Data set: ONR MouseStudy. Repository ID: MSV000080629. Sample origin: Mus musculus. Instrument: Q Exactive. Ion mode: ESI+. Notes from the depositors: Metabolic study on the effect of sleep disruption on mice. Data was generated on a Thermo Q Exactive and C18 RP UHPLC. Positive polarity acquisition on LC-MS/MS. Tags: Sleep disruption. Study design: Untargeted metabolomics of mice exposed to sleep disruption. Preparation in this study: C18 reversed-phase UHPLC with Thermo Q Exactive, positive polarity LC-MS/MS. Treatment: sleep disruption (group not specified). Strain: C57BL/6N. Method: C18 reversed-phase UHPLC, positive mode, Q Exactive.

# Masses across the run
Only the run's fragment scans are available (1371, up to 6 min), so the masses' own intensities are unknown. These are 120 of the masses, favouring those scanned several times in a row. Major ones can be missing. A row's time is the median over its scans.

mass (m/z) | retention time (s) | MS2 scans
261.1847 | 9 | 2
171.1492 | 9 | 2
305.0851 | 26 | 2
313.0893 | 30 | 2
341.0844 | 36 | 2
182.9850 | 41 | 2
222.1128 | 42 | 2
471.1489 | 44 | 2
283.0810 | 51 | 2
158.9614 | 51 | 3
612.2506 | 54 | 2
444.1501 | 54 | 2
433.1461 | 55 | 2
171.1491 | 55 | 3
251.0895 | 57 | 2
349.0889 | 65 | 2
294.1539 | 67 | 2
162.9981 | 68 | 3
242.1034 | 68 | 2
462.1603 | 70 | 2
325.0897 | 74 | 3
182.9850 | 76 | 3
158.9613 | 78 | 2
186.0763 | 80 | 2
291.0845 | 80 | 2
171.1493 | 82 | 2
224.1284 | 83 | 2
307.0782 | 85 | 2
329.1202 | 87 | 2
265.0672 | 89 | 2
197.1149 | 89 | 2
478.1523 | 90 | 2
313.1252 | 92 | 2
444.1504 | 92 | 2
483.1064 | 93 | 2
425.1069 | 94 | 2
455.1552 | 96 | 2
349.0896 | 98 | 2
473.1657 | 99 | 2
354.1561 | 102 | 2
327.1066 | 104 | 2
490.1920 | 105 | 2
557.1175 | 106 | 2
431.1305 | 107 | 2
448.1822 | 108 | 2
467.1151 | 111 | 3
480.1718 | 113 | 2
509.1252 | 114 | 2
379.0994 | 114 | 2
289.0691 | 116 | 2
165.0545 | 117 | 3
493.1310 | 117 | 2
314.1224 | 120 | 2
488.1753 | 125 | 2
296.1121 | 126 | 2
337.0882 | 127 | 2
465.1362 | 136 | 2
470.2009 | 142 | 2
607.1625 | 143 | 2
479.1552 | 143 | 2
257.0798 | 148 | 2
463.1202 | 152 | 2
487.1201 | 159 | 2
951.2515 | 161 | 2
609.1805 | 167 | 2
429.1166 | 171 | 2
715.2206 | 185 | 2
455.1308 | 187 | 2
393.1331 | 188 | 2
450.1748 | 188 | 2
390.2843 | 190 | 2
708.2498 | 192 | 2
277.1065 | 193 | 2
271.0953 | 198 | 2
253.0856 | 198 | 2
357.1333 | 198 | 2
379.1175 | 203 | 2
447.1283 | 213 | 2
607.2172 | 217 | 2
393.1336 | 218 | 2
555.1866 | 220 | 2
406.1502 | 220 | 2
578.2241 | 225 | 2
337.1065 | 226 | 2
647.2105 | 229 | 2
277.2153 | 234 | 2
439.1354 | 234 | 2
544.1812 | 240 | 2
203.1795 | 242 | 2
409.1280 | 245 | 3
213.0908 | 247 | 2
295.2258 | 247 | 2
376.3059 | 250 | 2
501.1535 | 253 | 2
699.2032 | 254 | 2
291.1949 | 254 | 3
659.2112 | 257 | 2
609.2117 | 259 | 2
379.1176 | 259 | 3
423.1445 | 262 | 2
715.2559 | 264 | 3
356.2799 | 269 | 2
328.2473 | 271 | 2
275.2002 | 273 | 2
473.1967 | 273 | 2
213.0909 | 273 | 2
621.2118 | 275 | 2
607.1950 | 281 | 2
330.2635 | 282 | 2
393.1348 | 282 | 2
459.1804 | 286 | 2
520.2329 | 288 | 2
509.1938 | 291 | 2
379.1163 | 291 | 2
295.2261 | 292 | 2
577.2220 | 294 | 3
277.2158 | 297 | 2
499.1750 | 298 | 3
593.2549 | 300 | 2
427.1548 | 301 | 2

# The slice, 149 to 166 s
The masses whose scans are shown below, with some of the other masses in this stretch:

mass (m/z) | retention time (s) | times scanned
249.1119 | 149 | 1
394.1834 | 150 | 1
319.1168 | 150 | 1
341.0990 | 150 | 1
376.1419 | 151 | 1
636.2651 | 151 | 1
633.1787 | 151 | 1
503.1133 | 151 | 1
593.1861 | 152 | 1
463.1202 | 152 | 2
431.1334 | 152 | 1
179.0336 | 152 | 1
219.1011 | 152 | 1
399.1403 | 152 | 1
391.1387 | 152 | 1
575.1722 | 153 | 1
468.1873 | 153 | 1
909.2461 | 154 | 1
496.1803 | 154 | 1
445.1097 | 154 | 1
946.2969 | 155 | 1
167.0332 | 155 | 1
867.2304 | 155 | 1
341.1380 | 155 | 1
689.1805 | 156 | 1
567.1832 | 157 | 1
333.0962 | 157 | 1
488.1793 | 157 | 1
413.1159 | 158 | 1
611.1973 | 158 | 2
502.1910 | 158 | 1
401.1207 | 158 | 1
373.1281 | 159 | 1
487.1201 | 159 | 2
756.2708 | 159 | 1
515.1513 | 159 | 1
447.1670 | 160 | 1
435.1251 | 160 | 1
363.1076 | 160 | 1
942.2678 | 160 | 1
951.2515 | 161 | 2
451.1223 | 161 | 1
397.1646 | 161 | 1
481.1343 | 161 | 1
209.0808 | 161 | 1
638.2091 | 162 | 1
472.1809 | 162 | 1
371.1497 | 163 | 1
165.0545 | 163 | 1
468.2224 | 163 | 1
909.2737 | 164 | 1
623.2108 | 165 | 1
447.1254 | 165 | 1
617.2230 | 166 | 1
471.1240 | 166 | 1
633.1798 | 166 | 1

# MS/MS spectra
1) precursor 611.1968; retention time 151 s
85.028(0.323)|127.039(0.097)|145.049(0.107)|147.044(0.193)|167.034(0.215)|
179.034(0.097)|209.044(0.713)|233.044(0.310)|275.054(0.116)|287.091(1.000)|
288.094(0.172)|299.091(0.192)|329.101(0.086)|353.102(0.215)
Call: Likely formula C28H34O15 ([M+H]+, ion C28H35O15+).
Annotated peaks: 85.028: C4H5O2+ | 127.039: C6H7O3+ | 145.049: C6H9O4+ | 167.034: C8H7O4+ | 179.034: C9H7O4+ | 209.044: C10H9O5+ | 233.044: C12H9O5+ | 275.054: C14H11O6+ | 287.091: C16H15O5+ | 299.091: C17H15O5+ | 329.101: C18H17O6+ | 353.102: C20H17O6+

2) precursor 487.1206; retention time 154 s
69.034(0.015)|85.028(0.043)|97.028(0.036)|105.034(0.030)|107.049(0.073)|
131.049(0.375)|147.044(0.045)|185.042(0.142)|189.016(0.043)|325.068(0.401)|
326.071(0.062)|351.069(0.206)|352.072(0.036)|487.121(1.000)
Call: Tentatively COc1cc(OC2OC(CO)C(O)C(O)C2O)c2c(c1)OC(c1ccc(O)cc1)C(O)C2=O or a related isomer (C22H24O11, [M+Na]+).
Annotated peaks: 85.028: C4H5O2+ | 97.028: C5H5O2+ | 105.034: C7H5O+ | 107.049: C7H7O+ | 131.049: C9H7O+ | 185.042: C6H10NaO5+ | 189.016: C8H6NaO4+ | 325.068: C16H14NaO6+ | 351.069: C14H16NaO9+ | 487.121: C22H24NaO11+ precursor

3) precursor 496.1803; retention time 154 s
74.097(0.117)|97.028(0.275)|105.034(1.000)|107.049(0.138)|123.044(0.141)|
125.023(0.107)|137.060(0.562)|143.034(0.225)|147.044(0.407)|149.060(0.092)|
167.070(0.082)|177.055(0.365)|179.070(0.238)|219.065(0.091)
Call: Best ion formula, uncertain: C23H30NO11+.
Annotated peaks: 97.028: C5H5O2+ | 105.034: C7H5O+ | 107.049: C7H7O+ | 123.044: C7H7O2+ | 125.023: C6H5O3+ | 137.060: C8H9O2+ | 143.034: C6H7O4+ | 149.060: C9H9O2+ | 167.070: C9H11O3+ | 177.055: C10H9O3+ | 179.070: C10H11O3+ | 219.065: C12H11O4+

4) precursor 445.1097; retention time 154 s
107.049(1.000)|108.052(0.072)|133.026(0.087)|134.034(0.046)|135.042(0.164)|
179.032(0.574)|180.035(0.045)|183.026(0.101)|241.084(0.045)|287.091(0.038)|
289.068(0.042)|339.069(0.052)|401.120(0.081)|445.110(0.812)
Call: Likely formula C20H22O10 ([M+Na]+, ion C20H22NaO10+).
Annotated peaks: 107.049: C7H7O+ | 133.026: C6H6NaO2+ | 135.042: C6H8NaO2+ | 179.032: C7H8NaO4+ | 183.026: C6H8NaO5+ | 241.084: C13H14NaO3+ | 289.068: C13H14NaO6+ | 339.069: C13H16NaO9+ | 401.120: C19H22NaO8+ (loss of CO2) | 445.110: C20H22NaO10+ precursor

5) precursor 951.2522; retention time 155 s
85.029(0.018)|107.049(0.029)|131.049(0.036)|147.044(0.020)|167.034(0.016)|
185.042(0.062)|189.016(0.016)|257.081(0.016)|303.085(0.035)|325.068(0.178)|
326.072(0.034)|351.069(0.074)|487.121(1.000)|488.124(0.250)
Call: Elutes with scan 2, and the two masses fit one molecule, C22H24O11, as [M+Na]+ there and [2M+Na]+ here. So this ion is probably C44H48NaO22+.
Annotated peaks: 185.042: C6H10NaO5+ | 325.068: C16H14NaO6+

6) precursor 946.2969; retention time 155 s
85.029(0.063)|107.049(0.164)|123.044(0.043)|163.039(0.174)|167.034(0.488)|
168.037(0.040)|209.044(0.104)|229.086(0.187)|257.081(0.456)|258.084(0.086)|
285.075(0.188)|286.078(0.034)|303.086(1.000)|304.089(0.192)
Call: Likely formula C22H24O11 ([2M+NH4]+, ion C44H52NO22+). This ion alone may not settle the call.
Annotated peaks: 85.029: C4H5O2+ | 107.049: C7H7O+ | 123.044: C7H7O2+ | 163.039: C9H7O3+ | 167.034: C8H7O4+ | 209.044: C10H9O5+ | 229.086: C14H13O3+ | 257.081: C15H13O4+ | 285.075: C16H13O5+ | 303.086: C16H15O6+

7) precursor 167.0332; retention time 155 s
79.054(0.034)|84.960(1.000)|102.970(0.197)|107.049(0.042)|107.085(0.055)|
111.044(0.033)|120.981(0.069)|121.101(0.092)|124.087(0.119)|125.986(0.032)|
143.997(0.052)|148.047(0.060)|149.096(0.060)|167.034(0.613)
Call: Probably not a sample metabolite as such: calcium adduct ion, CaC3H10N3ONa+.

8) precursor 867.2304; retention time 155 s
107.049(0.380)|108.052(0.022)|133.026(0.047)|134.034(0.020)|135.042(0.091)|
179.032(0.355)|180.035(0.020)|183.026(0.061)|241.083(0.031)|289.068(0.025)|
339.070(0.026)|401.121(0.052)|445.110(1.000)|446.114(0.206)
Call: Comes out with scan 4, and together they fit one molecule, C20H22O10, as [M+Na]+ there and [2M+Na]+ here. The ion is then C40H44NaO20+.
Annotated peaks: 107.049: C7H7O+ | 133.026: C6H6NaO2+ | 135.042: C6H8NaO2+ | 179.032: C7H8NaO4+ | 183.026: C6H8NaO5+

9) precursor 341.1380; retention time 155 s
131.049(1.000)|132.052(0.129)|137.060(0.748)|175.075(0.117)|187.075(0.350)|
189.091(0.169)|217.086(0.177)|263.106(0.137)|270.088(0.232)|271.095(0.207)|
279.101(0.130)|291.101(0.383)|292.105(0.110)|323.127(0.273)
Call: Composition C20H21O5+; not identified further.
Annotated peaks: 131.049: C9H7O+ | 137.060: C8H9O2+ | 175.075: C11H11O2+ | 187.075: C12H11O2+ | 189.091: C12H13O2+ | 217.086: C13H13O3+ | 263.106: C18H15O2+ (loss of C2H6O3) | 270.088: C16H14O4+• | 271.095: C16H15O4+ (loss of C4H6O) | 279.101: C18H15O3+ (loss of C2H6O2) | 291.101: C19H15O3+ | 323.127: C20H19O4+ (loss of H2O)

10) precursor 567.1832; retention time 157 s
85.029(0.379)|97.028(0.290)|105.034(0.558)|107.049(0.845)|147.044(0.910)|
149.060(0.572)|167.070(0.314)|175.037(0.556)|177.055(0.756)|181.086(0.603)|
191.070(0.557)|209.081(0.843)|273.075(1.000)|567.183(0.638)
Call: Best ion formula, uncertain: C28H32NaO11+. This ion alone may not settle the call.
Annotated peaks: 85.029: C4H5O2+ | 97.028: C5H5O2+ | 105.034: C7H5O+ | 107.049: C7H7O+ | 149.060: C9H9O2+ | 167.070: C9H11O3+ | 175.037: C8H8NaO3+ | 177.055: C10H9O3+ | 181.086: C10H13O3+ | 191.070: C11H11O3+ | 209.081: C11H13O4+ | 273.075: C15H13O5+ | 567.183: C28H32NaO11+ precursor

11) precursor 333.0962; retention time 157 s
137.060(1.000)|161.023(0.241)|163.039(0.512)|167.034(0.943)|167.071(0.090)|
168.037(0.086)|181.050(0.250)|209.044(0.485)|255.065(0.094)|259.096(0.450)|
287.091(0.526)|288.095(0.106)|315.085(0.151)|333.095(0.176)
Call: Likely formula C17H16O7 ([M+H]+, ion C17H17O7+).
Annotated peaks: 137.060: C8H9O2+ | 161.023: C9H5O3+ | 163.039: C9H7O3+ | 167.034: C8H7O4+ | 167.071: C9H11O3+ | 181.050: C9H9O4+ | 209.044: C10H9O5+ | 255.065: C15H11O4+ (loss of C2H6O3) | 259.096: C15H15O4+ (loss of C2H2O3) | 287.091: C16H15O5+ (loss of CH2O2) | 315.085: C17H15O6+ (loss of H2O) | 333.095: C17H17O7+ precursor
Possible structures for C17H16O7 [M+H]+ (probability): Blumeatin B, COc1cc(O)c2c(c1)OC(c1ccc(OC)c(O)c1)C(O)C2=O, p=19% | 3,4',5-Trihydroxy-3',7-dimethoxyflavanone, COc1cc(O)c2c(c1)OC(c1ccc(O)c(OC)c1)C(O)C2=O, p=8% | not listed, p=73%

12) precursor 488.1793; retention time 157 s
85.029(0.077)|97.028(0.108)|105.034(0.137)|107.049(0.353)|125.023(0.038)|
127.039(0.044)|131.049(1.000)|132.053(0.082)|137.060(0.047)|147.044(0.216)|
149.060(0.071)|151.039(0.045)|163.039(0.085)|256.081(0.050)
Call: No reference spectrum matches. Tentative formulas, best first: C20H31N3O9P+ 0.11; C27H26N3O6+ 0.08. Small ions: 85.029 C4H5O2+.

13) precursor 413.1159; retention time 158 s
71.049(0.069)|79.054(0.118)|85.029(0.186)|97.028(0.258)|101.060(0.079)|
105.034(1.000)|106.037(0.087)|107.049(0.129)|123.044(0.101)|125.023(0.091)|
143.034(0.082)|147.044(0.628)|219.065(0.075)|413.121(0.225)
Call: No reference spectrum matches. Tentative formulas, best first: C21H21N2O5S+ 0.28. Small ions: 85.029 C4H5O2+, 79.054 C6H7+.

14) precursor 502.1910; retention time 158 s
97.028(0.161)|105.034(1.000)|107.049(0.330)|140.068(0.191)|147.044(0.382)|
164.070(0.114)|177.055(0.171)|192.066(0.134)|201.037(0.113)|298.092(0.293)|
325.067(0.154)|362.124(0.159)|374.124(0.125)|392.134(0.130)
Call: Best ion formula, uncertain: C22H32NO12+.
Annotated peaks: 97.028: C5H5O2+ | 105.034: C7H5O+ | 107.049: C7H7O+ | 164.070: C9H10NO2+ | 177.055: C10H9O3+ | 192.066: C10H10NO3+ | 298.092: C13H16NO7+ | 374.124: C19H20NO7+ | 392.134: C19H22NO8+

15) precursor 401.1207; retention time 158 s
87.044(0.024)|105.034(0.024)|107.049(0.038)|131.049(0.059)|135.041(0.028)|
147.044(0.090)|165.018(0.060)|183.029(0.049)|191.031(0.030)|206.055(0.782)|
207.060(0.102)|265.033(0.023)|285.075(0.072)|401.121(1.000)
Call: Likely formula C19H22O8 ([M+Na]+, ion C19H22NaO8+).
Annotated peaks: 107.049: C7H7O+ | 131.049: C9H7O+ | 165.018: C8H5O4+ | 183.029: C8H7O5+ | 206.055: C9H11NaO4+• | 401.121: C19H22NaO8+ precursor
Possible structures for C19H22O8 [M+Na]+ (probability): COc1cc(CO)cc(OC)c1OC(CO)C(O)c1ccc2c(c1)OCO2 (in silico), p=6% | COc1cc(C(=O)C(CO)Oc2c(OC)cc(CO)cc2OC)ccc1O (in silico), p=5% | not listed, p=89%

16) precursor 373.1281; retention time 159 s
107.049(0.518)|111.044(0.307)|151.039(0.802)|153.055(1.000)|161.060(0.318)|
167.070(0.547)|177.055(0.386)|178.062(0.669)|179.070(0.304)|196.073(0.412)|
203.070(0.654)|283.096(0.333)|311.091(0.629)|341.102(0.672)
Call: Likely formula C20H20O7 ([M+H]+, ion C20H21O7+).
Annotated peaks: 107.049: C7H7O+ | 111.044: C6H7O2+ | 151.039: C8H7O3+ | 153.055: C8H9O3+ | 161.060: C10H9O2+ | 167.070: C9H11O3+ | 177.055: C10H9O3+ | 178.062: C10H10O3+• | 179.070: C10H11O3+ | 196.073: C10H12O4+• | 203.070: C12H11O3+ | 283.096: C17H15O4+ (loss of C3H6O3) | 311.091: C18H15O5+ (loss of C2H6O2) | 341.102: C19H17O6+ (loss of CH4O)

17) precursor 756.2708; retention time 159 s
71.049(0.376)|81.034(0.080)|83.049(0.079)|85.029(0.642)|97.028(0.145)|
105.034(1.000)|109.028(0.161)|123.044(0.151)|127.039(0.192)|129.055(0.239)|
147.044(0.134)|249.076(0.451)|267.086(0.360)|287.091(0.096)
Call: Likely formula C34H42O18 ([M+NH4]+, ion C34H46NO18+).
Annotated peaks: 71.049: C4H7O+ | 81.034: C5H5O+ | 83.049: C5H7O+ | 85.029: C4H5O2+ | 97.028: C5H5O2+ | 105.034: C7H5O+ | 109.028: C6H5O2+ | 123.044: C7H7O2+ | 127.039: C6H7O3+ | 129.055: C6H9O3+ | 249.076: C13H13O5+ | 267.086: C13H15O6+ | 287.091: C16H15O5+
Possible structures for C34H42O18 [M+NH4]+ (probability): COC(=O)C(OC1OC(C)C(O)C(O)C1O)C(OC1OC(CO)C(OC(=O)c2ccccc2)C(OC(Cc2ccccc2)C(=O)O)C1O)C(=O)OC, p=31% | COC(=O)C(OC1OC(C)C(O)C(O)C1O)C(OC1OC(CO)C(O)C(OC(Cc2ccccc2)C(=O)O)C1OC(=O)c1ccccc1)C(=O)OC, p=17% | not listed, p=52%

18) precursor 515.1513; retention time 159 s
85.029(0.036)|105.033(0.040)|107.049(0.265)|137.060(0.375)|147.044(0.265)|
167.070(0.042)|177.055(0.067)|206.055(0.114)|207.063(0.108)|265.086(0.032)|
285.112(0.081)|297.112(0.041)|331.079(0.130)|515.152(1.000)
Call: Best ion formula, uncertain: C24H28NaO11+.
Annotated peaks: 85.029: C4H5O2+ | 105.033: C7H5O+ | 107.049: C7H7O+ | 137.060: C8H9O2+ | 167.070: C9H11O3+ | 177.055: C10H9O3+ | 206.055: C9H11NaO4+• | 207.063: C9H12NaO4+ | 265.086: C17H13O3+ | 285.112: C17H17O4+ | 331.079: C15H16NaO7+ | 515.152: C24H28NaO11+ precursor

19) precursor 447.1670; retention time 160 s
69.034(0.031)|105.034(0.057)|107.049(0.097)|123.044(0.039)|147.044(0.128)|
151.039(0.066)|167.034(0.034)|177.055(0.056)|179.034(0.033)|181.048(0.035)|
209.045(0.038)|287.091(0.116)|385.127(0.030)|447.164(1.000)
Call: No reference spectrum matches. No confident formula. Small ions: 69.034 C4H5O+.

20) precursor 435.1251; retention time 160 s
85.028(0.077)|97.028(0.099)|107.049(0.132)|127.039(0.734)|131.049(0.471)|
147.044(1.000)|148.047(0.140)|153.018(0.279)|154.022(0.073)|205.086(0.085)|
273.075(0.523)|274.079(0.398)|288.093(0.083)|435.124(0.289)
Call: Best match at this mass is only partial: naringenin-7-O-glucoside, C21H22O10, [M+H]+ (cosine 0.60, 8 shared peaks). Tentative formulas, best first: C16H23N2O12+ 0.53. Top candidate: [M+H]+ of C16H22N2O12. Under C16H23N2O12+: fragment formulas: 288.093 C8H18NO10+, 273.075 C15H13O5+, 205.086 C12H13O3+, 153.018 C7H5O4+, 131.049 C9H7O+, 127.039 C6H7O3+, 107.049 C7H7O+, 97.028 C5H5O2+, 85.028 C4H5O2+.

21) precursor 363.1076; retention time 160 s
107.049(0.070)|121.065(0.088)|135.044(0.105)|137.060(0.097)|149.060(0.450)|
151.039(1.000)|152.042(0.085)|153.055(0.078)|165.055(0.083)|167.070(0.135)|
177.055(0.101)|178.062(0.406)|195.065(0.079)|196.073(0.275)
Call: Likely formula C18H18O8 ([M+H]+, ion C18H19O8+).
Annotated peaks: 107.049: C7H7O+ | 121.065: C8H9O+ | 135.044: C8H7O2+ | 137.060: C8H9O2+ | 149.060: C9H9O2+ | 151.039: C8H7O3+ | 153.055: C8H9O3+ | 165.055: C9H9O3+ | 167.070: C9H11O3+ | 177.055: C10H9O3+ | 178.062: C10H10O3+• | 195.065: C10H11O4+ | 196.073: C10H12O4+•
Possible structures for C18H18O8 [M+H]+ (probability): COc1cc(C(=O)C(CO)Oc2ccc(C(=O)O)cc2OC)ccc1O (in silico), p=18% | not listed, p=82%

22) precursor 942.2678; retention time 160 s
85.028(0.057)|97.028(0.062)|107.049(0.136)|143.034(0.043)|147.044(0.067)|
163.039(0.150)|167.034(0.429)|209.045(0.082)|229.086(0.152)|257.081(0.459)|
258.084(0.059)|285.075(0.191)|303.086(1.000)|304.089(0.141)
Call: Best ion formula, uncertain: C44H48NO22+. This ion alone may not settle the call.
Annotated peaks: 85.028: C4H5O2+ | 97.028: C5H5O2+ | 107.049: C7H7O+ | 143.034: C6H7O4+ | 163.039: C9H7O3+ | 167.034: C8H7O4+ | 209.045: C10H9O5+ | 229.086: C14H13O3+ | 257.081: C15H13O4+ | 285.075: C16H13O5+ | 303.086: C16H15O6+

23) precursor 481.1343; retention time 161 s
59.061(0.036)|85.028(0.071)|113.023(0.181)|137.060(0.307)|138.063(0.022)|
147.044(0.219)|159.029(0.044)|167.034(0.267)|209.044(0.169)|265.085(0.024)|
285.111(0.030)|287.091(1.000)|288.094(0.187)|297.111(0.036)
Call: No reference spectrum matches. No confident formula. Small ions: 113.023 C5H5O3+, 85.028 C4H5O2+.

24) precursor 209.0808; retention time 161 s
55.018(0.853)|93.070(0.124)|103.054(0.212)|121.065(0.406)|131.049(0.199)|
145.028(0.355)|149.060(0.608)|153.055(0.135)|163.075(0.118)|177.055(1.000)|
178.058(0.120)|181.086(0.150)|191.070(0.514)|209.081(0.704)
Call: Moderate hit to Sinapaldehyde, COc1cc(C=CC=O)cc(OC)c1O; C11H12O4 as [M+H]+. The formula is firmer than the structure.
Annotated peaks: 55.018: C3H3O+ | 93.070: C7H9+ | 103.054: C8H7+ | 121.065: C8H9O+ (loss of C3H4O3) | 131.049: C9H7O+ (loss of C2H6O3) | 145.028: C9H5O2+ | 149.060: C9H9O2+ (loss of C2H4O2) | 153.055: C8H9O3+ (loss of C3H4O) | 177.055: C10H9O3+ (loss of CH4O) | 191.070: C11H11O3+ (loss of H2O) | 209.081: C11H13O4+ precursor

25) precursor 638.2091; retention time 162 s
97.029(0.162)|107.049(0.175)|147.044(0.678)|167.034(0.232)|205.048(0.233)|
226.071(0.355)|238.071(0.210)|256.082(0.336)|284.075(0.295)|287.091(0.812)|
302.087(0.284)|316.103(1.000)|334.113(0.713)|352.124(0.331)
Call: Best ion formula, uncertain: C33H33N3NaO9+. This ion alone may not settle the call.
Annotated peaks: 97.029: C5H5O2+ | 107.049: C7H7O+ | 167.034: C8H7O4+ | 205.048: C9H10NaO4+ | 226.071: C10H12NO5+ | 238.071: C11H12NO5+ | 256.082: C11H14NO6+ | 302.087: C12H16NO8+

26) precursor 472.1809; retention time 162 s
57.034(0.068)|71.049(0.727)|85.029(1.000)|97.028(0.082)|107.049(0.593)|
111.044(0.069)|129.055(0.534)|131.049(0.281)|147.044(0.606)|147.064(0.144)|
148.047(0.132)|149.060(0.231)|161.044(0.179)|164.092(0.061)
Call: Best ion formula, uncertain: C21H30NO11+.
Annotated peaks: 57.034: C3H5O+ | 71.049: C4H7O+ | 85.029: C4H5O2+ | 97.028: C5H5O2+ | 107.049: C7H7O+ | 111.044: C6H7O2+ | 129.055: C6H9O3+ | 131.049: C9H7O+ | 147.064: C6H11O4+ | 149.060: C9H9O2+ | 161.044: C6H9O5+ | 164.092: C6H14NO4+

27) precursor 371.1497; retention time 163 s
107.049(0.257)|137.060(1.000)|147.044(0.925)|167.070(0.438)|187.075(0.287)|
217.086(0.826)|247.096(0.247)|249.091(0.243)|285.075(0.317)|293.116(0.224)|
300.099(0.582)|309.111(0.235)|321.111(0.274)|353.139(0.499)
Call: Composition C21H23O6+; not identified further.
Annotated peaks: 107.049: C7H7O+ | 137.060: C8H9O2+ | 167.070: C9H11O3+ | 187.075: C12H11O2+ | 217.086: C13H13O3+ | 247.096: C14H15O4+ | 249.091: C17H13O2+ | 285.075: C16H13O5+ (loss of C5H10O) | 293.116: C19H17O3+ (loss of C2H6O3) | 300.099: C17H16O5+• | 309.111: C19H17O4+ (loss of C2H6O2) | 321.111: C20H17O4+ | 353.139: C21H21O5+ (loss of H2O)

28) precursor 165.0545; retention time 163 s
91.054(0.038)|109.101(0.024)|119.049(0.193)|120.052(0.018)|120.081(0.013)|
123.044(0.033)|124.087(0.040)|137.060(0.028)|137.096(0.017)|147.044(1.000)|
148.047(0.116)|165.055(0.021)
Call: Composition C9H9O3+; not identified further. Class: Cinnamic acids and derivatives. Possibly formed in the source.
Annotated peaks: 119.049: C8H7O+ (loss of CH2O2) | 165.055: C9H9O3+ precursor

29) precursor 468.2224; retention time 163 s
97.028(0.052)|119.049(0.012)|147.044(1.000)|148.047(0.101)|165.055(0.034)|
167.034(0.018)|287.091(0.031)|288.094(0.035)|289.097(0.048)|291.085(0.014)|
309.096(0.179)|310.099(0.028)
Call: Likely formula C23H30O9 ([M+NH4]+, ion C23H34NO9+).
Annotated peaks: 97.028: C5H5O2+ | 309.096: C15H17O7+

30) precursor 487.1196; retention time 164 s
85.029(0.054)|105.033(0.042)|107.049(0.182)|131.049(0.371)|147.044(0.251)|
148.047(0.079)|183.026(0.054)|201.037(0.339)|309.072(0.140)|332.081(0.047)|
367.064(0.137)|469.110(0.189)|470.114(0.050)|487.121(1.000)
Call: Best ion formula, uncertain: C22H24NaO11+.
Annotated peaks: 85.029: C4H5O2+ | 105.033: C7H5O+ | 107.049: C7H7O+ | 131.049: C9H7O+ | 183.026: C6H8NaO5+ | 201.037: C6H10NaO6+ | 309.072: C16H14NaO5+ | 469.110: C22H22NaO10+ (loss of H2O) | 487.121: C22H24NaO11+ precursor

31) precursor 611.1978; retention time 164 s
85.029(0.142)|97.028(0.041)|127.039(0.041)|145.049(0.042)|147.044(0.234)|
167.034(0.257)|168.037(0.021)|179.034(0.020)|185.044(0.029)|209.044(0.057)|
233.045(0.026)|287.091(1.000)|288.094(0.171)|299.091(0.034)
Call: Level 3: related to the [M+H]+ ion of a known compound, COc1cc(O)c2c(=O)c(OC3OC(CO)C(O)C(O)C3OC3OC(CO)C(O)C(O)C3O)c(-c3ccc(O)cc3)oc2c1, with +H2 -O (-13.9793 Da). Likely C28H34O15, observed as [M+H]+. The link is tentative.
Annotated peaks: 85.029: C4H5O2+ | 97.028: C5H5O2+ | 127.039: C6H7O3+ | 145.049: C6H9O4+ | 287.091: C16H15O5+

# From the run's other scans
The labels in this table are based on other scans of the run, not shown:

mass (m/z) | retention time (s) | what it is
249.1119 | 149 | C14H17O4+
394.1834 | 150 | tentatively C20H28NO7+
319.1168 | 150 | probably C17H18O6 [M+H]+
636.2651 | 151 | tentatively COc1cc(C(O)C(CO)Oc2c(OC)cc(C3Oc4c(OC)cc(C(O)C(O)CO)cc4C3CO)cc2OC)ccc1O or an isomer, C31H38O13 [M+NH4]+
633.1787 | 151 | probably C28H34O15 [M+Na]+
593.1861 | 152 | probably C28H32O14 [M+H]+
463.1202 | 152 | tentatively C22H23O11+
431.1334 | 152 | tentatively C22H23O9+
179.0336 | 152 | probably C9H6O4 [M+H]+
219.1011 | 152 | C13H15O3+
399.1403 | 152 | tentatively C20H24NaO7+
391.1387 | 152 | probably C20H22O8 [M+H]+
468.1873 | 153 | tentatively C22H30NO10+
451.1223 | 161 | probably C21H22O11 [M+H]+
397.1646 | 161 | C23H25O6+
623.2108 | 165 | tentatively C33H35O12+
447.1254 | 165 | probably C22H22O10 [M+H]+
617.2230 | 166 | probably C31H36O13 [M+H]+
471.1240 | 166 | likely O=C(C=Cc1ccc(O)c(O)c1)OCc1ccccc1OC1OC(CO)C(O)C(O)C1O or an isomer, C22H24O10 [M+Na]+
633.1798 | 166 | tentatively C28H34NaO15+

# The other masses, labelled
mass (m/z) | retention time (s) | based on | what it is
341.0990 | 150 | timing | probably [M+Na]+ of the molecule that gives 319.1168 (C17H18O6)
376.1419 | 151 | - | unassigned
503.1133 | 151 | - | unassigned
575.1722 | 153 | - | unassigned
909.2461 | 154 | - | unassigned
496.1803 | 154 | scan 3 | tentatively C23H30NO11+
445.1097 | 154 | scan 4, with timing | probably [M+Na]+ of the molecule that gives 867.2304 (C20H22O10)
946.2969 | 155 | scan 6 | probably C22H24O11 [2M+NH4]+
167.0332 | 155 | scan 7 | probably a calcium adduct ion
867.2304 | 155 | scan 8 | probably C20H22O10 [2M+Na]+
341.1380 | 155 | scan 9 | C20H21O5+
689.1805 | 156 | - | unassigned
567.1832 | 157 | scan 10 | tentatively C28H32NaO11+
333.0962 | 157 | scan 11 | probably C17H16O7 [M+H]+
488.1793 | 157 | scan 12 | unassigned
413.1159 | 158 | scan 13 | unassigned
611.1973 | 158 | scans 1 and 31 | probably C28H34O15 [M+H]+
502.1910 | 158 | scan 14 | tentatively C22H32NO12+
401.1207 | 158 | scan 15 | probably C19H22O8 [M+Na]+
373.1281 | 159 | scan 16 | probably C20H20O7 [M+H]+
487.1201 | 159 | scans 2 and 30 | tentatively COc1cc(OC2OC(CO)C(O)C(O)C2O)c2c(c1)OC(c1ccc(O)cc1)C(O)C2=O or an isomer, C22H24O11 [M+Na]+
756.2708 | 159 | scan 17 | probably C34H42O18 [M+NH4]+
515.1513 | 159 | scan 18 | tentatively C24H28NaO11+
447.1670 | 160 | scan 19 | unassigned
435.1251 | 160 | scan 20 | unassigned
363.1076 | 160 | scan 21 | probably C18H18O8 [M+H]+
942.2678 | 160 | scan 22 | tentatively C44H48NO22+
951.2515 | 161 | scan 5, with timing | probably [2M+Na]+ of the molecule that gives 487.1201 (C22H24O11)
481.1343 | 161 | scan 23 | unassigned
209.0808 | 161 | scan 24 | tentatively Sinapaldehyde or an isomer, C11H12O4 [M+H]+
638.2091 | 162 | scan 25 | tentatively C33H33N3NaO9+
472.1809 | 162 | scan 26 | tentatively C21H30NO11+
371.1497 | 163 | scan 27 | C21H23O6+
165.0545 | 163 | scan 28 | C9H9O3+
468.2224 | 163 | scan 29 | probably C23H30O9 [M+NH4]+
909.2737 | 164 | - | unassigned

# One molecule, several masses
- At 150 s, 2 masses probably come from one molecule, C17H18O6: 319.1168 [M+H]+ and 341.0990 [M+Na]+.
- At 155 s, 2 masses probably come from one molecule, C20H22O10: 867.2304 [2M+Na]+ and 445.1097 [M+Na]+.
- At 159 s, 2 masses probably come from one molecule, tentatively COc1cc(OC2OC(CO)C(O)C(O)C2O)c2c(c1)OC(c1ccc(O)cc1)C(O)C2=O or an isomer (C22H24O11): 487.1201 [M+Na]+ and 951.2515 [2M+Na]+.